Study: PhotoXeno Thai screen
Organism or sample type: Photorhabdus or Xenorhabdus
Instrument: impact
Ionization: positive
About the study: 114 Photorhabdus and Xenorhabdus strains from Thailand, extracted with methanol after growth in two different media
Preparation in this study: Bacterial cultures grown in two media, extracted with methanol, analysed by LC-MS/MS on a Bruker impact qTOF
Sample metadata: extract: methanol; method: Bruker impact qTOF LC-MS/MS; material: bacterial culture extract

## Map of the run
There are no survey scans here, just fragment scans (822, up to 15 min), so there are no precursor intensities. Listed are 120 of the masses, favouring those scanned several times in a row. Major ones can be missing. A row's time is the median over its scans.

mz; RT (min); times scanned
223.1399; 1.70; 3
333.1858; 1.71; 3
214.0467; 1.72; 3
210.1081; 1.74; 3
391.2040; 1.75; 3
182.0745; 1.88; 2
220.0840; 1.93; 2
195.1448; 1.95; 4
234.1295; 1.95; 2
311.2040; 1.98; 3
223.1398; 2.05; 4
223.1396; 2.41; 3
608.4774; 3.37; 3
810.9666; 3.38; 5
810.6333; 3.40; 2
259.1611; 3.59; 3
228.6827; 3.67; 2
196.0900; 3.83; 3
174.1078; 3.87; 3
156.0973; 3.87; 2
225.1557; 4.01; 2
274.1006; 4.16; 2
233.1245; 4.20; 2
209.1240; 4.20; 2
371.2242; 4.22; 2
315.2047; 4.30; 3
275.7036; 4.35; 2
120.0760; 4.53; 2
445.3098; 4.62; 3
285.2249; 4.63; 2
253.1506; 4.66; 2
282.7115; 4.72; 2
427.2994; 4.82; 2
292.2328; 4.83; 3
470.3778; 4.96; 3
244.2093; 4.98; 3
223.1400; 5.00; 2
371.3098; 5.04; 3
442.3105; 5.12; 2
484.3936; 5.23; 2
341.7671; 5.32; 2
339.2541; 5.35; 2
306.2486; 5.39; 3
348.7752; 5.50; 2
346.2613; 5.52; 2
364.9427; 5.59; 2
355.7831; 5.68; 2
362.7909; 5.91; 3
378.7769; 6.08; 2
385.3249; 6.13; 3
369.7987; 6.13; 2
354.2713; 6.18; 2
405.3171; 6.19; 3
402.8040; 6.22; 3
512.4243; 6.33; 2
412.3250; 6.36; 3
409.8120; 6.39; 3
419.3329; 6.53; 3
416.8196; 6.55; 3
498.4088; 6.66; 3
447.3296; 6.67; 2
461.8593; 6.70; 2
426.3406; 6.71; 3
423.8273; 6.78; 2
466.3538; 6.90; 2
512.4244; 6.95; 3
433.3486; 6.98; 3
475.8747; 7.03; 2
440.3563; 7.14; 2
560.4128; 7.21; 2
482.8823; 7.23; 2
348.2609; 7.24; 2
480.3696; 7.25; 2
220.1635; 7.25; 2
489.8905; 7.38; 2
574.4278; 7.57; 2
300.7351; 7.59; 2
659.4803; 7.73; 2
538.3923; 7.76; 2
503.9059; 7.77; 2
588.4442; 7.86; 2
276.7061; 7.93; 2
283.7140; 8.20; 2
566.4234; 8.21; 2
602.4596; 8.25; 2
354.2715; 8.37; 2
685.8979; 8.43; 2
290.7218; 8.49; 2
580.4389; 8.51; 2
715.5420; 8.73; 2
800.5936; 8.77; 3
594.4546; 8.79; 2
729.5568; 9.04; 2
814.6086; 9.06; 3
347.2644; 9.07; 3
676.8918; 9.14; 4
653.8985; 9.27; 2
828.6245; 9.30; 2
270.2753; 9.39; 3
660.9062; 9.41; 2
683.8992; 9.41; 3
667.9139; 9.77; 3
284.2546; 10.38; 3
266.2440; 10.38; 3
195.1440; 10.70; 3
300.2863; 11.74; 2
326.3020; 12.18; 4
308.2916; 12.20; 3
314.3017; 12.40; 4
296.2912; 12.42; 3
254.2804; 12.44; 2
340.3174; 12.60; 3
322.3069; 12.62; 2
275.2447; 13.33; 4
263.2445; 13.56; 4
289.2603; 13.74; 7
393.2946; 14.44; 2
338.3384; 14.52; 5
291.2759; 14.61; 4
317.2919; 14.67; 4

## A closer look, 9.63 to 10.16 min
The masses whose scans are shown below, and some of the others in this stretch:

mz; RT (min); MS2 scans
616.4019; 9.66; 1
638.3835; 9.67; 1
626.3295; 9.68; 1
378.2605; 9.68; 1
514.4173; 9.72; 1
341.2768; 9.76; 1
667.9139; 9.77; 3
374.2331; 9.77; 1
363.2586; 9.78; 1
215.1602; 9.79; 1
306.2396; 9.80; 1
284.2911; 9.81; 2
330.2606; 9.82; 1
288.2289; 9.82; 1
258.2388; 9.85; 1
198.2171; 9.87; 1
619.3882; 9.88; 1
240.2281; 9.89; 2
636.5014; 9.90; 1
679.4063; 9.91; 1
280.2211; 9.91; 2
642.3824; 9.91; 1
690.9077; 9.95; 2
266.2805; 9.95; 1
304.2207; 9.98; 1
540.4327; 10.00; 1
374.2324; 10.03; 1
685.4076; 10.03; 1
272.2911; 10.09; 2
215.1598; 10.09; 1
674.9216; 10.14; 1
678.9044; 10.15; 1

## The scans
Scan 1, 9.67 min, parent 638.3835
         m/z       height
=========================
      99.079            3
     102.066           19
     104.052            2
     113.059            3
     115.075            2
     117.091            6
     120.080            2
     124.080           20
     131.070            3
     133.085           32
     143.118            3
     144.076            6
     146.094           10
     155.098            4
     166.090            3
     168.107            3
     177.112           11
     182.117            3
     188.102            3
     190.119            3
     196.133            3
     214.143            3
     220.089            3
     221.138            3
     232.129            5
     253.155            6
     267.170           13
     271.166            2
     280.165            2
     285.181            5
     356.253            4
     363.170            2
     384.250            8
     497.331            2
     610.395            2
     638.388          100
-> Tentative composition C33H53N5NaO6+. This ion alone may not settle the call. Confidence 0.65.
Assigned peaks:
  638.388: C33H53N5NaO6+ precursor
  610.395: C32H53N5NaO5+ (loss of CO)
  363.170: C20H24N2NaO3+
  220.089: C5H15N3NaO5+
  214.143: C11H20NO3+
  196.133: C11H18NO2+
  182.117: C10H16NO2+
  146.094: C8H13NNa+
  143.118: C7H15N2O+
  131.070: C6H11O3+
  120.080: C8H10N+
  117.091: C6H13O2+
  115.075: C6H11O2+
  113.059: C6H9O2+
  102.066: C3H8N3O+
  99.079: C6H11O+

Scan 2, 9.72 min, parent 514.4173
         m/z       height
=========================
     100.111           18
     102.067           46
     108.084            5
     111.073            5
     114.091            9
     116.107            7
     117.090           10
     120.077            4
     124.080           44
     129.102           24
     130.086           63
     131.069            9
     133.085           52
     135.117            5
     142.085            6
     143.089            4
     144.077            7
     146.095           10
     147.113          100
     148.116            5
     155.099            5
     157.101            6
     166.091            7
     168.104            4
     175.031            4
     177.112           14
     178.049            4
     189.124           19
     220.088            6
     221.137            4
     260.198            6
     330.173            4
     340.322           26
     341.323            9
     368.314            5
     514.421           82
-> C28H56N3O5+; most likely C28H55N3O5 as [M+H]+. No structure assigned. Confidence 0.76.
Assigned peaks:
  514.421: C28H56N3O5+ precursor
  368.314: C22H42NO3+
  340.322: C21H42NO2+
  178.049: C9H8NO3+
  157.101: C12H13+
  147.113: C6H15N2O2+
  146.095: C10H12N+
  144.077: C5H10N3O2+
  142.085: C7H12NO2+
  135.117: C10H15+
  131.069: C6H11O3+
  130.086: C6H12NO2+
  129.102: C6H13N2O+
  120.077: C3H10N3O2+
  117.090: C6H13O2+
  116.107: C6H14NO+
  114.091: C6H12NO+
  100.111: C6H14N+
Structure candidates for C28H55N3O5 [M+H]+, most likely first:
  CCCCCCCCCCCCCC(O)CC(=O)NC(C(=O)NC(CCCCN)C(=O)O)C(C)CC (in silico), p=0.06
  CCCCCCCCCCCCCC(O)CC(=O)NC(CC(C)C)C(=O)NC(CCCCN)C(=O)O (in silico), p=0.04
  none of these, p=0.90

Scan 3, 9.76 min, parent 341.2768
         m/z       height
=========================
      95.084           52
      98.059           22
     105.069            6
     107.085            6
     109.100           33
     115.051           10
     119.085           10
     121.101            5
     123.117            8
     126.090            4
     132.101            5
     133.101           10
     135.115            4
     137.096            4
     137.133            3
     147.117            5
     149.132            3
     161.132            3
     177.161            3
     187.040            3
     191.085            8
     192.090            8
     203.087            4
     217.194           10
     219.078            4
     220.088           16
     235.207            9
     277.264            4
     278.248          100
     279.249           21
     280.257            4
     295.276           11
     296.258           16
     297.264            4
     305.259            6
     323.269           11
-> C19H37N2O3+; most likely C19H36N2O3 as [M+H]+. No structure assigned. Confidence 0.84.
Assigned peaks:
  323.269: C19H35N2O2+ (loss of H2O)
  305.259: C19H33N2O+ (loss of 2 H2O)
  296.258: C18H34NO2+ (loss of CH3NO)
  295.276: C18H35N2O+ (loss of CH2O2)
  278.248: C18H32NO+ (loss of CH5NO2)
  277.264: C18H33N2+ (loss of CH2O2 + H2O)
  235.207: C16H27O+
  217.194: C16H25+
  147.117: C11H15+
  135.115: C10H15+
  133.101: C10H13+
  132.101: C6H14NO2+
  123.117: C9H15+
  121.101: C9H13+
  119.085: C9H11+
  115.051: C4H7N2O2+
  109.100: C8H13+
  107.085: C8H11+
  105.069: C8H9+
  98.059: C5H8NO+
  95.084: C7H11+

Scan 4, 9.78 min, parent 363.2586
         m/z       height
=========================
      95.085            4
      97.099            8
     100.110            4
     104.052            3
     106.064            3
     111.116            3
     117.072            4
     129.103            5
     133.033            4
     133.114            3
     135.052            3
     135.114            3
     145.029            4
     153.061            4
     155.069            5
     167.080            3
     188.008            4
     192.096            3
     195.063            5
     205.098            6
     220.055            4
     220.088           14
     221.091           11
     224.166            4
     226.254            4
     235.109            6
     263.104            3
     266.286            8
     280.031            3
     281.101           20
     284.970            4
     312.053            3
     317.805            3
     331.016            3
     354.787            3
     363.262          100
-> Appears at about the same time as scan 3, and the two masses fit one molecule, C19H36N2O3, as [M+H]+ there and [M+Na]+ here. So this ion is probably C19H36N2NaO3+.

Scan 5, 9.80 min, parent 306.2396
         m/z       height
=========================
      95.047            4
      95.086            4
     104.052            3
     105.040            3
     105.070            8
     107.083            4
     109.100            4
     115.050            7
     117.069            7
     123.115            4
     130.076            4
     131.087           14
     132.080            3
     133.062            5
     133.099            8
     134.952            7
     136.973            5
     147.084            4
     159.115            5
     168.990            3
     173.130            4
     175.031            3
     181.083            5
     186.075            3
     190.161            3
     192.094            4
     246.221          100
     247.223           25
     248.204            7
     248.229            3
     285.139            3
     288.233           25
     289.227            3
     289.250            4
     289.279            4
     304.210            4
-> Composition C19H32NO2+; not identified further. Confidence 0.98.
Assigned peaks:
  288.233: C19H30NO+ (loss of H2O)
  246.221: C17H28N+ (loss of C2H4O2)
  159.115: C12H15+
  133.099: C10H13+
  117.069: C9H9+
  109.100: C8H13+
  105.070: C8H9+
  95.086: C7H11+
  95.047: C6H7O+

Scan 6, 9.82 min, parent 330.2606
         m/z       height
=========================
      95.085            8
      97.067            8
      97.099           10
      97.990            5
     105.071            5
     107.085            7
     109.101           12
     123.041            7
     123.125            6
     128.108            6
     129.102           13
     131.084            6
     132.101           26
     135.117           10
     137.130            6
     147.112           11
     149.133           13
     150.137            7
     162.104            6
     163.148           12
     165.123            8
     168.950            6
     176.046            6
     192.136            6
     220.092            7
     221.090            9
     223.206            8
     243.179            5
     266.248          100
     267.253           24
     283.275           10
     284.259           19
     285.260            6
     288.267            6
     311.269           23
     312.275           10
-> Tentative composition C18H36NO4+. Confidence 0.89.
Assigned peaks:
  284.259: C17H34NO2+ (loss of CH2O2)
  266.248: C17H32NO+ (loss of CH2O2 + H2O)
  223.206: C15H27O+
  163.148: C12H19+
  149.133: C11H17+
  137.130: C10H17+
  135.117: C10H15+
  132.101: C6H14NO2+
  131.084: C10H11+
  128.108: C7H14NO+
  109.101: C8H13+
  107.085: C8H11+
  105.071: C8H9+
  97.099: C7H13+
  95.085: C7H11+

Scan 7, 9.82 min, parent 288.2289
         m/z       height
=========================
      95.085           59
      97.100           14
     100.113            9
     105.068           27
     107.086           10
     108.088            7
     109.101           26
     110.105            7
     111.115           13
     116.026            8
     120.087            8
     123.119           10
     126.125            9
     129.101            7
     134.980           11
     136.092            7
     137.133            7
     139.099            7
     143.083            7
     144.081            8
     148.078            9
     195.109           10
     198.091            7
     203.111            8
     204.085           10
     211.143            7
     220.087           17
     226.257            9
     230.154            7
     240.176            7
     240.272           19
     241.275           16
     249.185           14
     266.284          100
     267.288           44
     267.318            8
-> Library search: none. No formula scored well. Fragments with one fitting formula: 137.133 C10H17+, 111.115 C8H15+, 109.101 C8H13+, 107.086 C8H11+, 100.113 C6H14N+, 97.100 C7H13+.

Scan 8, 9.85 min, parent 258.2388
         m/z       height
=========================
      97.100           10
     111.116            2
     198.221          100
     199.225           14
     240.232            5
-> Tentative composition C15H32NO2+. This ion alone may not settle the call. Confidence 0.73.
Assigned peaks:
  240.232: C15H30NO+ (loss of H2O)
  198.221: C13H28N+ (loss of C2H4O2)
  97.100: C7H13+

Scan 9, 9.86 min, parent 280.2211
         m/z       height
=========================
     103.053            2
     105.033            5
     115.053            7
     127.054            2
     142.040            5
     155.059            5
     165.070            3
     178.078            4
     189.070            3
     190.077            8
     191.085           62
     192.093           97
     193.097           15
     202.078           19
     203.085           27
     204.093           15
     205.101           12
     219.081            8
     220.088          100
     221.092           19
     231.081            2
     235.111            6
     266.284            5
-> Tentative composition C15H31NNaO2+. This ion alone may not settle the call. Some main peaks are unassigned, so the spectrum may be mixed.

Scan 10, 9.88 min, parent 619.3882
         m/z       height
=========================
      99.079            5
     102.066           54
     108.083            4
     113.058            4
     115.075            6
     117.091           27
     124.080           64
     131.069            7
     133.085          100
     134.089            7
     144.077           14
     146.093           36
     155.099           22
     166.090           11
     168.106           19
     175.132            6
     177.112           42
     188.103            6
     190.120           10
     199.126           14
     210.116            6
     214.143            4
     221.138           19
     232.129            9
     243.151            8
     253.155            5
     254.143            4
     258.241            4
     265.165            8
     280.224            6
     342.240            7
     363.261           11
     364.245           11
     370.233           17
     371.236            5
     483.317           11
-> Tentative composition C28H59O14+. Confidence 0.56.
Assigned peaks:
  483.317: C23H47O10+
  265.165: C12H25O6+
  253.155: C18H21O+
  221.138: C10H21O5+
  177.112: C8H17O4+
  175.132: C9H19O3+
  133.085: C6H13O3+
  131.069: C6H11O3+
  117.091: C6H13O2+
  115.075: C6H11O2+
  99.079: C6H11O+

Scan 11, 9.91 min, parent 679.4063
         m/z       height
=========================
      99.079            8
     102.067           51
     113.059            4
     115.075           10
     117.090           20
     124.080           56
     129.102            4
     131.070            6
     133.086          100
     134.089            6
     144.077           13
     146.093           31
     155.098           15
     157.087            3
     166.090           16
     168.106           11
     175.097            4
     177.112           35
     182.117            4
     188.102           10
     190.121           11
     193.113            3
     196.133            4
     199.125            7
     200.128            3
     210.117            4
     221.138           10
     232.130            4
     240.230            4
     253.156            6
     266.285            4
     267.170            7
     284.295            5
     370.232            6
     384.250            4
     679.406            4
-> [M+H]+ of C30H62O16; probably HO-PEG15-OH, OCCOCCOCCOCCOCCOCCOCCOCCOCCOCCOCCOCCOCCOCCOCCO or a near isomer. Confidence 0.85.
Assigned peaks:
  679.406: C30H63O16+ precursor
  267.170: C19H23O+
  253.156: C18H21O+
  221.138: C10H21O5+
  177.112: C8H17O4+
  175.097: C8H15O4+
  133.086: C6H13O3+
  131.070: C6H11O3+
  117.090: C6H13O2+
  115.075: C6H11O2+
  113.059: C6H9O2+
  99.079: C6H11O+
Structure candidates for C30H62O16 [M+H]+, most likely first:
  HO-PEG15-OH, OCCOCCOCCOCCOCCOCCOCCOCCOCCOCCOCCOCCOCCOCCOCCO, p=0.30
  none of these, p=0.70

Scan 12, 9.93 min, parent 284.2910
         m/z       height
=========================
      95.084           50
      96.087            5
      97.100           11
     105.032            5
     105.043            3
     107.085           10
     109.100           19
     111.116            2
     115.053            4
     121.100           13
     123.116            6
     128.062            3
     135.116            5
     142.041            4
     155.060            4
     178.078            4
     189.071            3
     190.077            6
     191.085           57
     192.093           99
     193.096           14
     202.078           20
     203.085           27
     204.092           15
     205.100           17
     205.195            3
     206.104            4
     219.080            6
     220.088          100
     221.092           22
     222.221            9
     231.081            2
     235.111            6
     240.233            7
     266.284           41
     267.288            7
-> Tentative composition C18H38NO+. This scan alone may not settle the call. Some main peaks are unassigned, so the spectrum may be mixed.

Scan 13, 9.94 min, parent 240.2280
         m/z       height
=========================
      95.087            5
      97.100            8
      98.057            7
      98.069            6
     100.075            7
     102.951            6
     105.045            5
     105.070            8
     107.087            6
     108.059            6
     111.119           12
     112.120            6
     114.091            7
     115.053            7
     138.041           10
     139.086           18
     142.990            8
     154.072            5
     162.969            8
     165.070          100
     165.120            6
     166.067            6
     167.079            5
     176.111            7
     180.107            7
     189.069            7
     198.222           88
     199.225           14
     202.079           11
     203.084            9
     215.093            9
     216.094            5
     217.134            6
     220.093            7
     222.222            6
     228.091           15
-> Tentative composition C15H30NO+. This scan alone may not settle the call. Some main peaks are unassigned, so the spectrum may be mixed.

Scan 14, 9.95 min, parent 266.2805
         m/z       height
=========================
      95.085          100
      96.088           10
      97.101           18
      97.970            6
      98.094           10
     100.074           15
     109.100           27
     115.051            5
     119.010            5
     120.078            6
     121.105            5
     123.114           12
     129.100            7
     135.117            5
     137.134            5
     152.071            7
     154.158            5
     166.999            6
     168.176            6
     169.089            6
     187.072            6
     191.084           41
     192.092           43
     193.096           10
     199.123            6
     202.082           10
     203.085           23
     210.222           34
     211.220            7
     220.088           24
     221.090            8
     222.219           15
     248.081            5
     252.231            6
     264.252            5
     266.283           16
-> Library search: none. No formula scored well. Fragments with one fitting formula: 154.158 C10H20N+.

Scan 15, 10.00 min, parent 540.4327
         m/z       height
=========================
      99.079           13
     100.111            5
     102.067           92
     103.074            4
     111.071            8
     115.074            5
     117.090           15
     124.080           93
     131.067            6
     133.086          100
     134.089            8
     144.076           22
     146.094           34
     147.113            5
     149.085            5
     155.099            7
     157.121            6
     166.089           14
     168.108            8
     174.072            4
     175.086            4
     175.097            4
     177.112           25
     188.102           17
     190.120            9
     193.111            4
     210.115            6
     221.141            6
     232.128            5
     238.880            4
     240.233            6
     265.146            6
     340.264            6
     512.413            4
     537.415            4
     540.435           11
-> Tentative composition C30H58N3O5+. This scan alone may not settle the call. Confidence 0.71.
Assigned peaks:
  540.435: C30H58N3O5+ precursor
  240.233: C15H30NO+
  232.128: C9H18N3O4+
  190.120: C12H16NO+
  188.102: C7H14N3O3+
  175.097: C8H15O4+
  157.121: C9H17O2+
  147.113: C6H15N2O2+
  144.076: C5H10N3O2+
  117.090: C6H13O2+
  115.074: C6H11O2+
  103.074: C5H11O2+
  102.067: C3H8N3O+
  100.111: C6H14N+
  99.079: C6H11O+

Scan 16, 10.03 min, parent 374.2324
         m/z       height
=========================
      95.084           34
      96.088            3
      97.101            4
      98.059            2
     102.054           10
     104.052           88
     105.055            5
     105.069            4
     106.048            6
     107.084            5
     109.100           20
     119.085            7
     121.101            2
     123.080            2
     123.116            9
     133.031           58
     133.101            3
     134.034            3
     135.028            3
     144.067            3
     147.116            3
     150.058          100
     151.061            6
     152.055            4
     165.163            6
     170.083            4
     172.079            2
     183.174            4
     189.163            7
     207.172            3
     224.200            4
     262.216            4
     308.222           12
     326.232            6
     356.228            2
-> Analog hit: FA 13:1 amide of methionine | [M+H]+ | delta +30.0106 | +CH2O. So [M+H]+ of C19H35NO4S. The link is tentative.
Assigned peaks:
  326.232: C18H32NO4+ (loss of CH4S)
  207.172: C14H23O+
  150.058: C5H12NO2S+
  133.031: C5H9O2S+
  123.080: C8H11O+
  121.101: C9H13+
  109.100: C8H13+
  107.084: C8H11+
  106.048: C3H8NO3+
  104.052: C4H10NS+
  102.054: C4H8NO2+
  97.101: C7H13+
  95.084: C7H11+

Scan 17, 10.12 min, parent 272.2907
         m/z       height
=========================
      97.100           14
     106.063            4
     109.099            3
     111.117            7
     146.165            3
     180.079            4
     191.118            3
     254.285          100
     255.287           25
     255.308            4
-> C17H38NO+; most likely C17H37NO as [M+H]+. No structure assigned. This scan alone may not settle the call. Confidence 0.70.
Assigned peaks:
  254.285: C17H36N+ (loss of H2O)
  111.117: C8H15+
  97.100: C7H13+

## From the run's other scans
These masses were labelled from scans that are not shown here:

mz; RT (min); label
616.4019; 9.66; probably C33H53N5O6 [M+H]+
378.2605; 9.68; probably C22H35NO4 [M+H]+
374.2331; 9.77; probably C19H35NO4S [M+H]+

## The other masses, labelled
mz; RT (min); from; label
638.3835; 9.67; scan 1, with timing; probably [M+Na]+ of the molecule that gives 616.4019 (C33H53N5O6)
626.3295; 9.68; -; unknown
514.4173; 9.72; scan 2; probably C28H55N3O5 [M+H]+
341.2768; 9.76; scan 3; probably C19H36N2O3 [M+H]+
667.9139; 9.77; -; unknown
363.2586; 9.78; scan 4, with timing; probably [M+Na]+ of the molecule that gives 341.2768 (C19H36N2O3)
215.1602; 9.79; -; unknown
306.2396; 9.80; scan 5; C19H32NO2+
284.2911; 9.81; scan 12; tentatively C18H38NO+ (the spectrum may be mixed)
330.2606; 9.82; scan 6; tentatively C18H36NO4+
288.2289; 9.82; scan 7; unknown
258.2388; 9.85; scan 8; tentatively C15H32NO2+
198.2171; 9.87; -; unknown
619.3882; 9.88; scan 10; tentatively C28H59O14+
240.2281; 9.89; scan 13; tentatively C15H30NO+ (the spectrum may be mixed)
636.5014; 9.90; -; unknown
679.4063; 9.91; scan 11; likely HO-PEG15-OH or an isomer, C30H62O16 [M+H]+, usually a lab contaminant
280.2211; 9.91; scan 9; tentatively C15H31NNaO2+ (the spectrum may be mixed)
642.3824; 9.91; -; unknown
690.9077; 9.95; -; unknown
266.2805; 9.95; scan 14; unknown
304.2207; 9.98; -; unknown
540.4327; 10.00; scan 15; tentatively C30H58N3O5+
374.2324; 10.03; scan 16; probably C19H35NO4S [M+H]+
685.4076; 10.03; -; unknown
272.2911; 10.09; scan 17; probably C17H37NO [M+H]+
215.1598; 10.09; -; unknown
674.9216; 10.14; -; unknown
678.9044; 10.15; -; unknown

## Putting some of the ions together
- At 9.66 min, 2 masses probably come from one molecule, C33H53N5O6: 616.4019 [M+H]+ and 638.3835 [M+Na]+.
- At 9.76 min, 2 masses probably come from one molecule, C19H36N2O3: 341.2768 [M+H]+ and 363.2586 [M+Na]+.